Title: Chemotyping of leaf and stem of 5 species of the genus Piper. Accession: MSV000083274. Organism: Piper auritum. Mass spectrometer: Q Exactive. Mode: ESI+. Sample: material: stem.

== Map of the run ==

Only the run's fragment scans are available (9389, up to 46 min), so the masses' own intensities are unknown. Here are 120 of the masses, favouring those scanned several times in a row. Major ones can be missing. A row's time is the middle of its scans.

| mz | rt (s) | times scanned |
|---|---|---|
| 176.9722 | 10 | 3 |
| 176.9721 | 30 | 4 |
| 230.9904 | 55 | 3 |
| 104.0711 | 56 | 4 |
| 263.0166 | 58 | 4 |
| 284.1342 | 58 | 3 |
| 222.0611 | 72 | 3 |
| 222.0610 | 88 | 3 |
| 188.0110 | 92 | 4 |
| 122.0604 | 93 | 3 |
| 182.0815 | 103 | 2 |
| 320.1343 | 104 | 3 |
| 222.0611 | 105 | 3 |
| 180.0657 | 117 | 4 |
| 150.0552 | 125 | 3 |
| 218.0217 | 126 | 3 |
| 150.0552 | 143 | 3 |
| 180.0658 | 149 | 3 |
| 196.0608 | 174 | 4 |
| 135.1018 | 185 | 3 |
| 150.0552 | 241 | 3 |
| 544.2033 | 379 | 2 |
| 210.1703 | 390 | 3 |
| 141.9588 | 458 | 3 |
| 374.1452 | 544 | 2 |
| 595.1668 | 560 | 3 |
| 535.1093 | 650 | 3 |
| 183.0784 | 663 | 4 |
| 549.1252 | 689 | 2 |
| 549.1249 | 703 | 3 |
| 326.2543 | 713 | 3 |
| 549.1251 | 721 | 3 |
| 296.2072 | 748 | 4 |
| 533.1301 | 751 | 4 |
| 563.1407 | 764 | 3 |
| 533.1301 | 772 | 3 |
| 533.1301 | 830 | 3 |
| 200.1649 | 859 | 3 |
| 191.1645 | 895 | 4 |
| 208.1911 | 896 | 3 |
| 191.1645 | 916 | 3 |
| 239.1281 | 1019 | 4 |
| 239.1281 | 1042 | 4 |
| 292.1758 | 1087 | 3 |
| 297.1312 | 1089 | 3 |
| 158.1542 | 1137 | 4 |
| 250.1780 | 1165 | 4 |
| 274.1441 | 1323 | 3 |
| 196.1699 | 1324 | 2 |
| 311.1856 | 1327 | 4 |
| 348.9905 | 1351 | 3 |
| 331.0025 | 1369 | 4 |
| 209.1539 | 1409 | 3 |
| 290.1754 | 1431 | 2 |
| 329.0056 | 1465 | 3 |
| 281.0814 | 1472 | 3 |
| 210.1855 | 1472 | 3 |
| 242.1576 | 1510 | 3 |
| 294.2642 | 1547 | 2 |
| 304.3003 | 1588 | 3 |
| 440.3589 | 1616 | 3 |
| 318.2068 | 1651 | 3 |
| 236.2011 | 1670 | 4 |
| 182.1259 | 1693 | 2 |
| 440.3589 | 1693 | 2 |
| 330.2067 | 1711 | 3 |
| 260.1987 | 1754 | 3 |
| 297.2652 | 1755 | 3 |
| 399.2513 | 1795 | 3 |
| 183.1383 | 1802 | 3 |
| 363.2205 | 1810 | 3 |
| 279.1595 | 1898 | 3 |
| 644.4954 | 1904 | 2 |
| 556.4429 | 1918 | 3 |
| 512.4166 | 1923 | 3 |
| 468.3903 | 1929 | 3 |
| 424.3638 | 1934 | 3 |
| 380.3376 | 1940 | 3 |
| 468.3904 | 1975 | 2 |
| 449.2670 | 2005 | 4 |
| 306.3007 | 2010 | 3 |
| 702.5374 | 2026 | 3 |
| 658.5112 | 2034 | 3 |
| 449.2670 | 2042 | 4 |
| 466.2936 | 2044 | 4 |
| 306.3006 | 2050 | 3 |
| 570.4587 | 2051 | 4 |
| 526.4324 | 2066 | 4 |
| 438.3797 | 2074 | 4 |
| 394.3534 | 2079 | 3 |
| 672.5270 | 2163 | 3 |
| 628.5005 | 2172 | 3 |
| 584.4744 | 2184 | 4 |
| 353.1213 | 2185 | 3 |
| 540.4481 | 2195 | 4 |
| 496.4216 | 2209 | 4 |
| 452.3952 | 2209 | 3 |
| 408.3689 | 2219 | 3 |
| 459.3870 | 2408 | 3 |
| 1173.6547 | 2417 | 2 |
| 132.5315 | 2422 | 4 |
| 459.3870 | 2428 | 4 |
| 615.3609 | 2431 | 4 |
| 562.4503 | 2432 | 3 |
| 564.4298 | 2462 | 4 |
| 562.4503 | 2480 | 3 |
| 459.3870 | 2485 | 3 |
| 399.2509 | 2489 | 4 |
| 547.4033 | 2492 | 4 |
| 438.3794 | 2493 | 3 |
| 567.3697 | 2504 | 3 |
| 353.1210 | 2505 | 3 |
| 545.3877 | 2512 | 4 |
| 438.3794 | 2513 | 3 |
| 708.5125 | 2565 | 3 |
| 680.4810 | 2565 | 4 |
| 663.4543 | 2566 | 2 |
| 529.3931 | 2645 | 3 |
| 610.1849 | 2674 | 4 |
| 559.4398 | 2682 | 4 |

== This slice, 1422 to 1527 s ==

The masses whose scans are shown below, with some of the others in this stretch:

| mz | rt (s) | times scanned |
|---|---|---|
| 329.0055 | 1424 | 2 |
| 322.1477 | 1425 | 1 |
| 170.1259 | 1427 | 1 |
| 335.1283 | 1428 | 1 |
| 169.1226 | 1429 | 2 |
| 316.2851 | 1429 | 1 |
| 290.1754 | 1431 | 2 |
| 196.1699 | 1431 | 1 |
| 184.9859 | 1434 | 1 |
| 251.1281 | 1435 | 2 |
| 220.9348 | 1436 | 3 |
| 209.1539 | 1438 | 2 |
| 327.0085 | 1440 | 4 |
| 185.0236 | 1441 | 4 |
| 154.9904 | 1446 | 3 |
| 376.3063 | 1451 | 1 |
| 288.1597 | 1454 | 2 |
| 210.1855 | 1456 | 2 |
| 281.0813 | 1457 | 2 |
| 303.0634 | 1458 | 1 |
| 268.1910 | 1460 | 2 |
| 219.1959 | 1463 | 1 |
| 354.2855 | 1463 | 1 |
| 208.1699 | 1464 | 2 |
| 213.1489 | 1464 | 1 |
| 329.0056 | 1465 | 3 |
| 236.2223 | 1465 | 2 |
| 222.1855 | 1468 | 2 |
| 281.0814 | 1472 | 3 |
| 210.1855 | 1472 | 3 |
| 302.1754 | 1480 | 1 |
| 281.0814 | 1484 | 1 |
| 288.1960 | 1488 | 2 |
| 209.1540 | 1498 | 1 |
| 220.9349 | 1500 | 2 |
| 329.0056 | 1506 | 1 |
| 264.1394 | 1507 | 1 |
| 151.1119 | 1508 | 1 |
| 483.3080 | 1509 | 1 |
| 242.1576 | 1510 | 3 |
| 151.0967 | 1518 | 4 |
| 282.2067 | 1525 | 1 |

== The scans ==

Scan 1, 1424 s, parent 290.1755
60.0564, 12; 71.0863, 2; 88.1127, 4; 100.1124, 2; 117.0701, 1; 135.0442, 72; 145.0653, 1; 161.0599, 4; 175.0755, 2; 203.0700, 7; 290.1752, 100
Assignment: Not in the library, but it fragments like 4,5-Dihydropiperlonguminine (CC(C)CNC(=O)C=CCCc1ccc2c(c1)OCO2) offset by +14.0157 = +CH2. Likely C17H23NO3, observed as [M+H]+. Suggests one more CH2 (methylated form or homolog).
Fragment ions: 71.0863 C5H11+; 88.1127 C5H14N+; 100.1124 C6H14N+; 117.0701 C9H9+; 135.0442 C8H7O2+; 145.0653 C10H9O+; 161.0599 C10H9O2+; 175.0755 C11H11O2+; 203.0700 C12H11O3+ (C5H13N lost); 290.1752 precursor

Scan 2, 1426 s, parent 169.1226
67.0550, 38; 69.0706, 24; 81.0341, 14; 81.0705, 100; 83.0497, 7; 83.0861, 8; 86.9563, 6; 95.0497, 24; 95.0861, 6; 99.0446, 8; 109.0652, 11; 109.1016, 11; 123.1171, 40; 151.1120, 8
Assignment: The ion is C10H17O2+. Estimated probability 1.00.
Fragment ions: 67.0550 C5H7+; 69.0706 C5H9+; 81.0341 C5H5O+ (C5H12O lost); 81.0705 C6H9+ (C4H8O2 lost); 83.0497 C5H7O+ (C5H10O lost); 83.0861 C6H11+ (C4H6O2 lost); 95.0497 C6H7O+ (C4H10O lost); 95.0861 C7H11+ (C3H6O2 lost); 99.0446 C5H7O2+ (C5H10 lost); 109.0652 C7H9O+ (C3H8O lost); 109.1016 C8H13+ (C2H4O2 lost); 123.1171 C9H15+ (CH2O2 lost); 151.1120 C10H15O+ (H2O lost)

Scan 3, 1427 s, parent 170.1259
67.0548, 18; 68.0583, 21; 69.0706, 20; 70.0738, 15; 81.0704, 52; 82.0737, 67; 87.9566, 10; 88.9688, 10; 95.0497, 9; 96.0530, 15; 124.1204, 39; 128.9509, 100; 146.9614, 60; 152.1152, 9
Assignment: The ion is C10H17O2+. What was isolated is the M+1 isotope of that ion.

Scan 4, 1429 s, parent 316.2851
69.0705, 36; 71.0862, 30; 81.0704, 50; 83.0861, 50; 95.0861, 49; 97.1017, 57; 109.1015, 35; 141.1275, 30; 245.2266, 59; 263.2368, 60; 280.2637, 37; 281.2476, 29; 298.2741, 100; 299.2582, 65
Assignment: The ion is C18H38NO3+. Estimated probability 1.00.
Fragment ions: 69.0705 C5H9+; 71.0862 C5H11+; 81.0704 C6H9+; 83.0861 C6H11+; 95.0861 C7H11+; 97.1017 C7H13+; 109.1015 C8H13+; 141.1275 C9H17O+; 245.2266 C18H29+; 263.2368 C18H31O+ (2 H2O + NH3 lost); 280.2637 C18H34NO+ (2 H2O lost); 281.2476 C18H33O2+ (H2O + NH3 lost); 298.2741 C18H36NO2+ (H2O lost); 299.2582 C18H35O3+ (NH3 lost)

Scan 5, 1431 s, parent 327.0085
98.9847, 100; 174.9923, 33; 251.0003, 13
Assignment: Best ion formula, uncertain: C9H19Cl3O4P+.

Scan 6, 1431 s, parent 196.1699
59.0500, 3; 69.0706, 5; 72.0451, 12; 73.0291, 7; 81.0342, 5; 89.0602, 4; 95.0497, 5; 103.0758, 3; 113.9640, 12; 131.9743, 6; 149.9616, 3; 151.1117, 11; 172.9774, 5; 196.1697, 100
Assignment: Best ion formula, uncertain: C12H22NO+.

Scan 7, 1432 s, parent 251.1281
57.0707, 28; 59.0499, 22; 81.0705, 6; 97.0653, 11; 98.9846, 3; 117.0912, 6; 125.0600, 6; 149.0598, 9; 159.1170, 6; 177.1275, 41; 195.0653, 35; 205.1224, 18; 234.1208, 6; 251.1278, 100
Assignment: C14H19O4+; most likely C14H18O4 as [M+H]+. No structure assigned. Estimated probability 0.98.
Ranked candidates for C14H18O4 [M+H]+: 3,6-ditert-butylfuro[3,2-b]furan-2,5-dione, CC(C)(C)C1=C2OC(=O)C(C(C)(C)C)=C2OC1=O (0.23); 1,4-ditert-butylfuro[3,4-c]furan-3,6-dione, CC(C)(C)C1=C2C(=O)OC(C(C)(C)C)=C2C(=O)O1 (0.09); not listed (0.68)
Fragment ions: 57.0707 C4H9+; 59.0499 C3H7O+; 81.0705 C6H9+; 97.0653 C6H9O+; 117.0912 C6H13O2+; 125.0600 C7H9O2+; 149.0598 C9H9O2+; 159.1170 C12H15+ (C2H4O4 lost); 177.1275 C12H17O+ (C2H2O3 lost); 195.0653 C10H11O4+ (C4H8 lost); 205.1224 C13H17O2+ (CH2O2 lost); 251.1278 precursor

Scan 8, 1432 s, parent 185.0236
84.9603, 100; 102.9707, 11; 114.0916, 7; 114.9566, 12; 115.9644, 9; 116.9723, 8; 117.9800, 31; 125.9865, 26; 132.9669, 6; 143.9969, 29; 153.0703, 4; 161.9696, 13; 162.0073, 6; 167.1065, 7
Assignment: Reads as inorganic or metal-containing ion. Estimated probability 0.80.

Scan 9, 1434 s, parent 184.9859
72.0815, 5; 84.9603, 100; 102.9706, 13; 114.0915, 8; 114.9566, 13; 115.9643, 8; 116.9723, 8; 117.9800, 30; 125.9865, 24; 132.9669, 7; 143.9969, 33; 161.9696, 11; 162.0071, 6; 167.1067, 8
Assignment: Reads as inorganic or metal-containing ion. Estimated probability 0.80.

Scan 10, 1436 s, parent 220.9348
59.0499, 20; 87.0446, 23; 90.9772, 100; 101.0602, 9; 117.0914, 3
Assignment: No annotation.

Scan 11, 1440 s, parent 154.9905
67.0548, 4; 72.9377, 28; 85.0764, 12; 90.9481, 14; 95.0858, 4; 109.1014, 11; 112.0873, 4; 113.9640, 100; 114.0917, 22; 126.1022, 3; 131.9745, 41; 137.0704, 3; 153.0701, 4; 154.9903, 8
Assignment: Probably not a sample metabolite as such: iron adduct ion, FeC4H7N2O+. Estimated probability 0.96.

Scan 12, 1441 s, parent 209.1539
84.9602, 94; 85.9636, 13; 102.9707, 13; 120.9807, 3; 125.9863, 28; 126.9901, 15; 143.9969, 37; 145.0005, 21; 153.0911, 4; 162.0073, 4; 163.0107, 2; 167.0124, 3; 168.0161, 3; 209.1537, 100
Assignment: Best ion formula, uncertain: C13H21O2+. The call may need more than this one scan. Some main peaks are unassigned, so the spectrum may be mixed.

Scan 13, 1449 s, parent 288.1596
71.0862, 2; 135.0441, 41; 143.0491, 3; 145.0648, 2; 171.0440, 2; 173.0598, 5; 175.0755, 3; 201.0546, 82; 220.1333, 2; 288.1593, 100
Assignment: Formula C17H21NO3 ([M+H]+), rings plus double bonds: 8. No structure assigned.
Fragment ions: 135.0441 C8H7O2+; 173.0598 C11H9O2+; 201.0546 C12H9O3+ (C5H13N lost); 288.1593 precursor

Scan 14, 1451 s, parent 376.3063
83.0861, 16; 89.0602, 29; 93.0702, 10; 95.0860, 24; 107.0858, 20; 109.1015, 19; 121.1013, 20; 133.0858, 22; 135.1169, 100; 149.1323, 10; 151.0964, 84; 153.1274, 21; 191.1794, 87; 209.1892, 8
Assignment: C20H42NO5+; most likely C20H38O5 as [M+NH4]+. No structure assigned. Estimated probability 0.89.
Fragment ions: 83.0861 C6H11+; 93.0702 C7H9+; 95.0860 C7H11+; 107.0858 C8H11+; 109.1015 C8H13+; 121.1013 C9H13+; 135.1169 C10H15+; 149.1323 C11H17+; 151.0964 C6H15O4+; 153.1274 C10H17O+; 191.1794 C14H23+

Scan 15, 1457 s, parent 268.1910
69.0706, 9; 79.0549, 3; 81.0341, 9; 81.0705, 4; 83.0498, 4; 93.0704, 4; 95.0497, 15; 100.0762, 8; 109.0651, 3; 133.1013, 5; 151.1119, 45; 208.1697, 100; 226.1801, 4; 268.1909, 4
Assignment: C15H26NO3+; most likely C15H25NO3 as [M+H]+. No structure assigned. Estimated probability 0.89.
Fragment ions: 69.0706 C5H9+; 81.0341 C5H5O+; 81.0705 C6H9+; 95.0497 C6H7O+; 100.0762 C5H10NO+; 133.1013 C10H13+; 151.1119 C10H15O+; 208.1697 C13H22NO+ (C2H4O2 lost); 226.1801 C13H24NO2+ (C2H2O lost); 268.1909 precursor

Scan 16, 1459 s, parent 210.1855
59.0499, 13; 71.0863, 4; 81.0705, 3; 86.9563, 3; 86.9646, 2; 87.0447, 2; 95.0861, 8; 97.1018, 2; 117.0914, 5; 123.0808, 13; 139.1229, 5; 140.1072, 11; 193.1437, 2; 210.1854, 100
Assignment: Tentatively the lipid FA 8:2 amide of 2-methylbutylamine (C13H23NO, [M+H]+). Estimated probability 0.52.
Fragment ions: 59.0499 C3H7O+; 71.0863 C5H11+; 81.0705 C6H9+; 95.0861 C7H11+; 97.1018 C7H13+; 123.0808 C8H11O+ (C5H13N lost); 140.1072 C8H14NO+ (C5H10 lost); 210.1854 precursor

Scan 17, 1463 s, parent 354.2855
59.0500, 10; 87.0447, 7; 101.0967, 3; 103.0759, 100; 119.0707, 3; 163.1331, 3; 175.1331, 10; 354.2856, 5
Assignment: C17H40NO6+; most likely C17H36O6 as [M+NH4]+. No structure assigned. Estimated probability 0.94. Likely class: Organooxygen compounds.
Ranked candidates for C17H36O6 [M+NH4]+: CCCCOCCOCCOCOCCOCCOCCCC (0.42); not listed (0.58)
Fragment ions: 59.0500 C3H7O+; 87.0447 C4H7O2+; 103.0759 C5H11O2+; 175.1331 C9H19O3+; 354.2856 precursor

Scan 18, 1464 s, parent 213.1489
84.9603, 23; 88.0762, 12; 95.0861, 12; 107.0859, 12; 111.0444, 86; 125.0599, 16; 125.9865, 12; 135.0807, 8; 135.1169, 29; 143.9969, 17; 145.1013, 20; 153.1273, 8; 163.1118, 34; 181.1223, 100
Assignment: The ion is C12H21O3+. Estimated probability 1.00.
Fragment ions: 95.0861 C7H11+; 107.0859 C8H11+; 111.0444 C6H7O2+; 125.0599 C7H9O2+ (C5H12O lost); 135.0807 C9H11O+; 135.1169 C10H15+ (C2H6O3 lost); 145.1013 C11H13+; 153.1273 C10H17O+ (C2H4O2 lost); 163.1118 C11H15O+; 181.1223 C11H17O2+ (CH4O lost)

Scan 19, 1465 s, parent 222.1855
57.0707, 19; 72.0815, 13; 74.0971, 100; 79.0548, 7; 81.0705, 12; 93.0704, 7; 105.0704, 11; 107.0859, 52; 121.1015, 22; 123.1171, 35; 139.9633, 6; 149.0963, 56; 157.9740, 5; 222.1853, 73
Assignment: C14H24NO+; most likely C14H23NO as [M+H]+. No structure assigned. Estimated probability 0.86.
Fragment ions: 57.0707 C4H9+; 72.0815 C4H10N+; 74.0971 C4H12N+; 79.0548 C6H7+; 81.0705 C6H9+; 93.0704 C7H9+; 105.0704 C8H9+; 107.0859 C8H11+; 121.1015 C9H13+; 123.1171 C9H15+ (C5H9NO lost); 149.0963 C10H13O+ (C4H11N lost); 222.1853 precursor

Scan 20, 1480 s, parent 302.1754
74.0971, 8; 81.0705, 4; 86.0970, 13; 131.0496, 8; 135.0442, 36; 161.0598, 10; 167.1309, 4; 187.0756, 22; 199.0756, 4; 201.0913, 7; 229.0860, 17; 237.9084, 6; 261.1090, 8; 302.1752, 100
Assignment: C18H24NO3+; most likely C18H23NO3 as [M+H]+. No structure assigned. Estimated probability 0.94.
Fragment ions: 74.0971 C4H12N+; 81.0705 C6H9+; 86.0970 C5H12N+; 131.0496 C9H7O+; 135.0442 C8H7O2+; 161.0598 C10H9O2+; 187.0756 C12H11O2+; 199.0756 C13H11O2+; 201.0913 C13H13O2+; 229.0860 C14H13O3+ (C4H11N lost); 302.1752 precursor

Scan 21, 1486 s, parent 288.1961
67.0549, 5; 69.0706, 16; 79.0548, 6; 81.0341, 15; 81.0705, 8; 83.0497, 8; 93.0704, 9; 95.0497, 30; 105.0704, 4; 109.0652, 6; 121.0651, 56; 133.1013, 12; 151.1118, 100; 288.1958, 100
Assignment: The ion is C18H26NO2+. Estimated probability 1.00.
Fragment ions: 67.0549 C5H7+; 69.0706 C5H9+; 79.0548 C6H7+; 81.0341 C5H5O+; 81.0705 C6H9+; 83.0497 C5H7O+; 93.0704 C7H9+; 95.0497 C6H7O+; 105.0704 C8H9+; 109.0652 C7H9O+; 121.0651 C8H9O+; 133.1013 C10H13+; 151.1118 C10H15O+; 288.1958 precursor

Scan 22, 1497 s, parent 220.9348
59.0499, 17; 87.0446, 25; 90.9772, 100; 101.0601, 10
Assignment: No confident match or formula.

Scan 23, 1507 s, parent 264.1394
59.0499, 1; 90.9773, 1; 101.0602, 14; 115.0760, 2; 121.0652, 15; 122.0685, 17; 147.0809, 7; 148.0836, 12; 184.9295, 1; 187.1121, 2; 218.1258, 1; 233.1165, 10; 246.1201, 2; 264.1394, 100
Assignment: The ion is C13H23NNaOS+. This ion alone may not settle the call.

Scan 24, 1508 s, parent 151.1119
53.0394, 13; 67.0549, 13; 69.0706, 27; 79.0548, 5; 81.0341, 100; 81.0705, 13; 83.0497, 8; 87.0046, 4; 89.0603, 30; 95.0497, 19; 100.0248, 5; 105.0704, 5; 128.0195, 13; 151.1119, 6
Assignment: The ion is C10H15O+. Estimated probability 1.00.
Fragment ions: 53.0394 C4H5+ (C6H10O lost); 67.0549 C5H7+ (C5H8O lost); 69.0706 C5H9+ (C5H6O lost); 79.0548 C6H7+ (C4H8O lost); 81.0341 C5H5O+ (C5H10 lost); 81.0705 C6H9+ (C4H6O lost); 83.0497 C5H7O+ (C5H8 lost); 95.0497 C6H7O+ (C4H8 lost); 105.0704 C8H9+ (C2H6O lost); 151.1119 precursor

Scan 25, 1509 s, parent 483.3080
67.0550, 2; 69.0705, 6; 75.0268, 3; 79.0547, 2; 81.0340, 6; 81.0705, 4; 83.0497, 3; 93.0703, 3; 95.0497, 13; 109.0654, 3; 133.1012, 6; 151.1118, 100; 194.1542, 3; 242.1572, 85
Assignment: C26H47N2O2S2+; most likely C13H23NOS as [2M+H]+. No structure assigned. Estimated probability 0.90. Likely class: Fatty Acyls. This ion alone may not settle the call.
Fragment ions: 69.0705 C5H9+; 81.0340 C5H5O+; 95.0497 C6H7O+; 133.1012 C10H13+; 151.1118 C10H15O+; 242.1572 C13H24NOS+

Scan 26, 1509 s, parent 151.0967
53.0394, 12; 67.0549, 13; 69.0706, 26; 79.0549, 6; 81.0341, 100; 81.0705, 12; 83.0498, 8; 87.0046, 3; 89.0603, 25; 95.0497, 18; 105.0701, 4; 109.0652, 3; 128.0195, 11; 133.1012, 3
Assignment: C6H15O4+; most likely C6H14O4 as [M+H]+. No structure assigned. Estimated probability 0.98. Likely class: Organooxygen compounds.
Ranked candidates for C6H14O4 [M+H]+: Triethylene glycol, OCCOCCOCCO (0.47); 1-[1-(1-hydroxyethoxy)ethoxy]ethanol, CC(O)OC(C)OC(C)O (0.06); not listed (0.47)
Fragment ions: 53.0394 C4H5+; 67.0549 C5H7+; 69.0706 C5H9+; 79.0549 C6H7+; 81.0341 C5H5O+; 83.0498 C5H7O+; 89.0603 C4H9O2+ (C2H6O2 lost)

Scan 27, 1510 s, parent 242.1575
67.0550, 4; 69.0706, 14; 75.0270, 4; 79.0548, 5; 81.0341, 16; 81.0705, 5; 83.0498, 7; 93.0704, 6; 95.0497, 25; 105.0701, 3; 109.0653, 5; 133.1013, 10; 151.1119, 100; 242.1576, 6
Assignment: Elutes with scan 25, and together they fit one molecule, C13H23NOS, as [2M+H]+ there and [M+H]+ here. The ion is then C13H24NOS+.
Fragment ions: 69.0706 C5H9+; 79.0548 C6H7+; 81.0341 C5H5O+; 81.0705 C6H9+; 83.0498 C5H7O+; 93.0704 C7H9+; 95.0497 C6H7O+; 109.0653 C7H9O+; 133.1013 C10H13+; 151.1119 C10H15O+ (C3H9NS lost); 242.1576 precursor

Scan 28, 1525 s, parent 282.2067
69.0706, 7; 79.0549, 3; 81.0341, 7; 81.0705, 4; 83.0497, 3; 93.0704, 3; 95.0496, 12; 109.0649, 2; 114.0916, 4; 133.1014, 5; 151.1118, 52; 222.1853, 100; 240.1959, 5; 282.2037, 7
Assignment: C16H28NO3+; most likely C16H27NO3 as [M+H]+. No structure assigned. Estimated probability 0.77.
Fragment ions: 69.0706 C5H9+; 81.0341 C5H5O+; 95.0496 C6H7O+; 133.1014 C10H13+; 151.1118 C10H15O+; 222.1853 C14H24NO+ (C2H4O2 lost); 240.1959 C14H26NO2+ (C2H2O lost); 282.2037 precursor

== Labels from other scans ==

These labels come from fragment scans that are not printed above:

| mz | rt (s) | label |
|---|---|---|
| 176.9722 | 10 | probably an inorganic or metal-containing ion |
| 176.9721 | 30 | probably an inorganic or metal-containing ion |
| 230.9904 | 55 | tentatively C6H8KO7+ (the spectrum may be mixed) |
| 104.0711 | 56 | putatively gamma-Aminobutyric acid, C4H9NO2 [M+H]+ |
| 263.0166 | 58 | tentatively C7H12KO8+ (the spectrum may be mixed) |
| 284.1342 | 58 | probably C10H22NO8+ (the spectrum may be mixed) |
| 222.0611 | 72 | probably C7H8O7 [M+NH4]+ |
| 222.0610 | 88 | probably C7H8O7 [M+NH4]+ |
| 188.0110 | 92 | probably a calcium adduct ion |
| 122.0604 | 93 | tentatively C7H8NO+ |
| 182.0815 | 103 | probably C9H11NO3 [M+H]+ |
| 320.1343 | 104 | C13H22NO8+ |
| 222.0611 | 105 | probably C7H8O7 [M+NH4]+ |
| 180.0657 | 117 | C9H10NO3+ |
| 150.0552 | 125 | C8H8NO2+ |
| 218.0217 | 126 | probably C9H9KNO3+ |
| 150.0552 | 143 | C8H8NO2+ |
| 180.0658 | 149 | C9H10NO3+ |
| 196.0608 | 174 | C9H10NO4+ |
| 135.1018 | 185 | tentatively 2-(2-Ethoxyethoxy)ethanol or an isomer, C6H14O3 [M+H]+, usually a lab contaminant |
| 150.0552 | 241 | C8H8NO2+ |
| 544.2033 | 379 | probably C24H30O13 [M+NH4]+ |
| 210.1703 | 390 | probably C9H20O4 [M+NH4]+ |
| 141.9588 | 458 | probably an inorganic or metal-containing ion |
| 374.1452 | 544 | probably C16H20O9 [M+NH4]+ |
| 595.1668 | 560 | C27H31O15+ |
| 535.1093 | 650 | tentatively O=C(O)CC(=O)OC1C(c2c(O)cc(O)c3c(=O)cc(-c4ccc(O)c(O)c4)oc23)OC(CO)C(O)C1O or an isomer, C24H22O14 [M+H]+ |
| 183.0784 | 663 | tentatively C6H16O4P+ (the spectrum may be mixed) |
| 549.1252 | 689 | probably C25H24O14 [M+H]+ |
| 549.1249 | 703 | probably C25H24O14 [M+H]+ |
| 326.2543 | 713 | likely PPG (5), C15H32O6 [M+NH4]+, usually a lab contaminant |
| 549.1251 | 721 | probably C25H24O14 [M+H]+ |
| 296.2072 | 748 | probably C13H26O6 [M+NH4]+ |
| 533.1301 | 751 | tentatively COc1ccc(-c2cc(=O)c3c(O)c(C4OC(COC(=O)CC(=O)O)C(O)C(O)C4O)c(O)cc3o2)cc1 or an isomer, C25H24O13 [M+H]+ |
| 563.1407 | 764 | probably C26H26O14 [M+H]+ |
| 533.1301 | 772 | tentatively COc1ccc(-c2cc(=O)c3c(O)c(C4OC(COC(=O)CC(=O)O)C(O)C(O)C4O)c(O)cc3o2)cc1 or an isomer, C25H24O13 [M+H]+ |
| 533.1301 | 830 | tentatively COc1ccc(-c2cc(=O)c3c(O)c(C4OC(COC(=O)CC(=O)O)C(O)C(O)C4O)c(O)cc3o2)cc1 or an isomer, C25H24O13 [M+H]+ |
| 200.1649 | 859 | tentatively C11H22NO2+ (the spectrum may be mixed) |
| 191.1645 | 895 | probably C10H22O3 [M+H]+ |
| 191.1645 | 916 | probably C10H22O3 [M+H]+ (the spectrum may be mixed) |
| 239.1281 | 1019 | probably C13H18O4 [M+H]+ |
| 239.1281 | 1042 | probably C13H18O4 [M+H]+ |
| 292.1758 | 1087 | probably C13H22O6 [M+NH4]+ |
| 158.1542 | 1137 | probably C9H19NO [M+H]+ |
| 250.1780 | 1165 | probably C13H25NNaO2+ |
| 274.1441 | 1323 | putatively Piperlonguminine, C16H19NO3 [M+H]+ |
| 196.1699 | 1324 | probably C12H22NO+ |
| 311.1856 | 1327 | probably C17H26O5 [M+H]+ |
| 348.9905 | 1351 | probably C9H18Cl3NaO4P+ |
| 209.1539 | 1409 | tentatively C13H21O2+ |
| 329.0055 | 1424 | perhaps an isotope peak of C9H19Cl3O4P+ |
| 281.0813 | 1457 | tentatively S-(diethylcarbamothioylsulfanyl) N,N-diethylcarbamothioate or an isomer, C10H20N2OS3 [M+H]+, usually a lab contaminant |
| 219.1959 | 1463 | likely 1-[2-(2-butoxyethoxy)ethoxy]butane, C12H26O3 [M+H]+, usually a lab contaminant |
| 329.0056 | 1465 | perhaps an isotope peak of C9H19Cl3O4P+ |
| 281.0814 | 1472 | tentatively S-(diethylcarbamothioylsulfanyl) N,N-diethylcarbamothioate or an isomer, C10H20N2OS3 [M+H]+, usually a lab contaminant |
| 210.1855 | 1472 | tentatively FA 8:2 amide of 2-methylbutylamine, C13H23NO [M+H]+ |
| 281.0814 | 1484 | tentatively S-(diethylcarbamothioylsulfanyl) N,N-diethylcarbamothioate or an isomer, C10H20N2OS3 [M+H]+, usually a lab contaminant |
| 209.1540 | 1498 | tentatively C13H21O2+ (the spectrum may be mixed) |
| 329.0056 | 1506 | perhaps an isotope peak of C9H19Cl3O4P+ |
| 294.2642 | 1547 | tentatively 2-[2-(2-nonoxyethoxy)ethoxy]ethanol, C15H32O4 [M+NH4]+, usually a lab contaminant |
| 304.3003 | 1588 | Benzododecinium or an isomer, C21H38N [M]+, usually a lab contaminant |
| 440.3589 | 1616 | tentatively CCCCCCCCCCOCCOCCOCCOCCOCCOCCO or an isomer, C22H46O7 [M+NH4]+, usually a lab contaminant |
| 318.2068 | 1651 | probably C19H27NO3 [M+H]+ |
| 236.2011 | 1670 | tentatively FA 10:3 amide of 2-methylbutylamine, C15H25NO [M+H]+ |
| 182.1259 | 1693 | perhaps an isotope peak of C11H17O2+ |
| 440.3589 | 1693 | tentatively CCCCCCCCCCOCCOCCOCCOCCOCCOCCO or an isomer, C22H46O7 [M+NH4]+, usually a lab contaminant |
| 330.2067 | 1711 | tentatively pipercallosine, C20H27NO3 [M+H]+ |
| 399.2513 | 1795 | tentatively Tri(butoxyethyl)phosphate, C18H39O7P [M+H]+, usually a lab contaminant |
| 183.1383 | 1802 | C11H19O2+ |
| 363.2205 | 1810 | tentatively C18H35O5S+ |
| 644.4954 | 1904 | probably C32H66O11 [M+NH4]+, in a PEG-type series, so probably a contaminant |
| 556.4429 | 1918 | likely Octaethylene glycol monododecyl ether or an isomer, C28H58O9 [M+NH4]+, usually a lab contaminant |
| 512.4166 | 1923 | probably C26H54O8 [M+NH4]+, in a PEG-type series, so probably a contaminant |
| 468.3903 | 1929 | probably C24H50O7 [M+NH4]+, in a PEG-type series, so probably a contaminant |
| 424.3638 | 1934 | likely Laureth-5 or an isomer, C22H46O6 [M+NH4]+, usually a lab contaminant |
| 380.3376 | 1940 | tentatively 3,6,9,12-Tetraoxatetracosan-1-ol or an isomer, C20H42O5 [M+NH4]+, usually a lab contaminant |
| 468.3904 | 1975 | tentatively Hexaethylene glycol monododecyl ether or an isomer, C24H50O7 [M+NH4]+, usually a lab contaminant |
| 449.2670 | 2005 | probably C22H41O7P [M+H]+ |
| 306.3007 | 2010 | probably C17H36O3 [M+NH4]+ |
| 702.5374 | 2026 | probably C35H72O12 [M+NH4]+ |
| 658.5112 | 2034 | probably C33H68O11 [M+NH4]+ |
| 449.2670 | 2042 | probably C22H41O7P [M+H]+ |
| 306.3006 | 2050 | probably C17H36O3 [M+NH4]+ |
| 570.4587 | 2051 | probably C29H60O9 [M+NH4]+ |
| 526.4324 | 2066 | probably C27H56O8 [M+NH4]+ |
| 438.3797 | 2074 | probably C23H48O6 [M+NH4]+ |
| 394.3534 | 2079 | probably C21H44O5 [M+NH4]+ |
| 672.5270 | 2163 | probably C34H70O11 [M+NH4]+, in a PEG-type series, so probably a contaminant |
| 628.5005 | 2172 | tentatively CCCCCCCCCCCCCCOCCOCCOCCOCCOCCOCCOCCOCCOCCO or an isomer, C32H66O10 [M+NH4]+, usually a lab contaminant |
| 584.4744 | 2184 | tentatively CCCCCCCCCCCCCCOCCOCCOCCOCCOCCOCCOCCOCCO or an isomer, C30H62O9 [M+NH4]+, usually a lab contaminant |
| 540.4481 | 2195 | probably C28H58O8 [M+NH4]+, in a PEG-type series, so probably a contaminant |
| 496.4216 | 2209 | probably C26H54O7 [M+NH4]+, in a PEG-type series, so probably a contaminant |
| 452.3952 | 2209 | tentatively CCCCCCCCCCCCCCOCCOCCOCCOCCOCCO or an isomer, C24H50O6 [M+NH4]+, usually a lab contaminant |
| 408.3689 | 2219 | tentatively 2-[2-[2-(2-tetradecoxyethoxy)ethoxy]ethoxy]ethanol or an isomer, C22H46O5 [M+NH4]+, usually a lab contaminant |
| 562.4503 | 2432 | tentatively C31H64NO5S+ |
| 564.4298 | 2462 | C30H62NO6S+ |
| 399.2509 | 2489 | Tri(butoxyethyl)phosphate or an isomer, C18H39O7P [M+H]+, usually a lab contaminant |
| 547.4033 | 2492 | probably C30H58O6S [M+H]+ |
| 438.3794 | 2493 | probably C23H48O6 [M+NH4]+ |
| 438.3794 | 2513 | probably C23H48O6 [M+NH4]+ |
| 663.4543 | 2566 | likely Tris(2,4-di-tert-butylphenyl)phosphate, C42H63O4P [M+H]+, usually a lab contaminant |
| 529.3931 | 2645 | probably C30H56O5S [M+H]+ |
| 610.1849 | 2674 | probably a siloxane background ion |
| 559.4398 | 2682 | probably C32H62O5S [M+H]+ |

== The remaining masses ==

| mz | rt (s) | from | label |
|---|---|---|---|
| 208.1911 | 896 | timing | probably [M+NH4]+ of the molecule that gives 191.1645 (C10H22O3) |
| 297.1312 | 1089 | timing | probably [M+Na]+ of the molecule that gives 292.1758 (C13H22O6) |
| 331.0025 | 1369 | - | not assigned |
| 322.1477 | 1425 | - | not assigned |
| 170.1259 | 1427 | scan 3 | perhaps an isotope peak of C10H17O2+ |
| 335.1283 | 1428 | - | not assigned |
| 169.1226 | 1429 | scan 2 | C10H17O2+ |
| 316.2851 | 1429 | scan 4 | C18H38NO3+ |
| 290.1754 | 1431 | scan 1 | probably C17H23NO3 [M+H]+ |
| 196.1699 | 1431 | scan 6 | tentatively C12H22NO+ |
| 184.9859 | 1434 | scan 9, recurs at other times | probably an inorganic or metal-containing ion (perhaps background, or a peak's tail) |
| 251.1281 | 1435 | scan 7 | probably C14H18O4 [M+H]+ |
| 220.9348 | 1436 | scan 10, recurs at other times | not assigned (perhaps background, or a peak's tail) |
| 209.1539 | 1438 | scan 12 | tentatively C13H21O2+ (the spectrum may be mixed) |
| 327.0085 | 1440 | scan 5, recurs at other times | tentatively C9H19Cl3O4P+ (perhaps background, or a peak's tail) |
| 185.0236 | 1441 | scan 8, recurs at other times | probably an inorganic or metal-containing ion (perhaps background, or a peak's tail) |
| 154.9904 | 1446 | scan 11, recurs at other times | probably an iron adduct ion (perhaps background, or a peak's tail) |
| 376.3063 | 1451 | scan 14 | probably C20H38O5 [M+NH4]+ |
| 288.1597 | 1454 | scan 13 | probably C17H21NO3 [M+H]+ |
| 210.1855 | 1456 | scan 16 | tentatively FA 8:2 amide of 2-methylbutylamine, C13H23NO [M+H]+ |
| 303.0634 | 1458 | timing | probably [M+Na]+ of the molecule that gives 281.0813 (C10H20N2OS3), usually a lab contaminant |
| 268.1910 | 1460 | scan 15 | probably C15H25NO3 [M+H]+ |
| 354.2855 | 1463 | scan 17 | probably C17H36O6 [M+NH4]+ |
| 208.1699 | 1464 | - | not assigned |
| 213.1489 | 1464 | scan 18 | C12H21O3+ |
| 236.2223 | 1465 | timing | probably [M+NH4]+ of the molecule that gives 219.1959 (likely 1-[2-(2-butoxyethoxy)ethoxy]butane), usually a lab contaminant |
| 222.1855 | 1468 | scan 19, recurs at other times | probably C14H23NO [M+H]+ (perhaps background, or a peak's tail) |
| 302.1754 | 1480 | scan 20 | probably C18H23NO3 [M+H]+ |
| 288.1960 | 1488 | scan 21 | C18H26NO2+ |
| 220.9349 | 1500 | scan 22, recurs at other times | not assigned (perhaps background, or a peak's tail) |
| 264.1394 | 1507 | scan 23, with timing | probably [M+Na]+ of the molecule that gives 483.3080 (C13H23NOS) |
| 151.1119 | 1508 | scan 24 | C10H15O+ |
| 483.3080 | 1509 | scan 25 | probably C13H23NOS [2M+H]+ |
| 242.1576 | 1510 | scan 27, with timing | probably [M+H]+ of the molecule that gives 483.3080 (C13H23NOS) |
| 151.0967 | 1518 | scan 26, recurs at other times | probably C6H14O4 [M+H]+ (perhaps background, or a peak's tail) |
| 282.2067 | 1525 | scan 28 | probably C16H27NO3 [M+H]+ |
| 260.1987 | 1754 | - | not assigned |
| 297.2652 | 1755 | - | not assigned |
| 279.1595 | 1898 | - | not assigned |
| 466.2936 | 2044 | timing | probably [M+NH4]+ of the molecule that gives 449.2670 (C22H41O7P) |
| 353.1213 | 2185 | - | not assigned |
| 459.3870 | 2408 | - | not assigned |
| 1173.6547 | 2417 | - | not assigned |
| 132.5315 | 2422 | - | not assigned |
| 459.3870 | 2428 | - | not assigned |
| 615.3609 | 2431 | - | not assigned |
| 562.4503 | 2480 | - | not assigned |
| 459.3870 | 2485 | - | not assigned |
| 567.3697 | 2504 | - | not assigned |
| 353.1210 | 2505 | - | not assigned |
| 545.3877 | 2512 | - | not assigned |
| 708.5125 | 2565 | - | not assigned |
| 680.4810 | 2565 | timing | probably [M+NH4]+ of the molecule that gives 663.4543 (likely Tris(2,4-di-tert-butylphenyl)phosphate), usually a lab contaminant |

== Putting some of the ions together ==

- At 895 s, 2 masses probably come from one molecule, C10H22O3: 191.1645 [M+H]+ and 208.1911 [M+NH4]+.
- At 1087 s, 2 masses probably come from one molecule, C13H22O6: 292.1758 [M+NH4]+ and 297.1312 [M+Na]+.
- At 1457 s, 2 masses probably come from one molecule, tentatively S-(diethylcarbamothioylsulfanyl) N,N-diethylcarbamothioate or an isomer (C10H20N2OS3), usually a lab contaminant: 281.0813 [M+H]+ and 303.0634 [M+Na]+.
- At 1463 s, 2 masses probably come from one molecule, likely 1-[2-(2-butoxyethoxy)ethoxy]butane (C12H26O3), usually a lab contaminant: 219.1959 [M+H]+ and 236.2223 [M+NH4]+.
- At 1509 s, 3 masses probably come from one molecule, C13H23NOS: 483.3080 [2M+H]+, 242.1576 [M+H]+ and 264.1394 [M+Na]+.
- At 2042 s, 2 masses probably come from one molecule, C22H41O7P: 449.2670 [M+H]+ and 466.2936 [M+NH4]+.
- At 2566 s, 2 masses probably come from one molecule, likely Tris(2,4-di-tert-butylphenyl)phosphate (C42H63O4P), usually a lab contaminant: 663.4543 [M+H]+ and 680.4810 [M+NH4]+.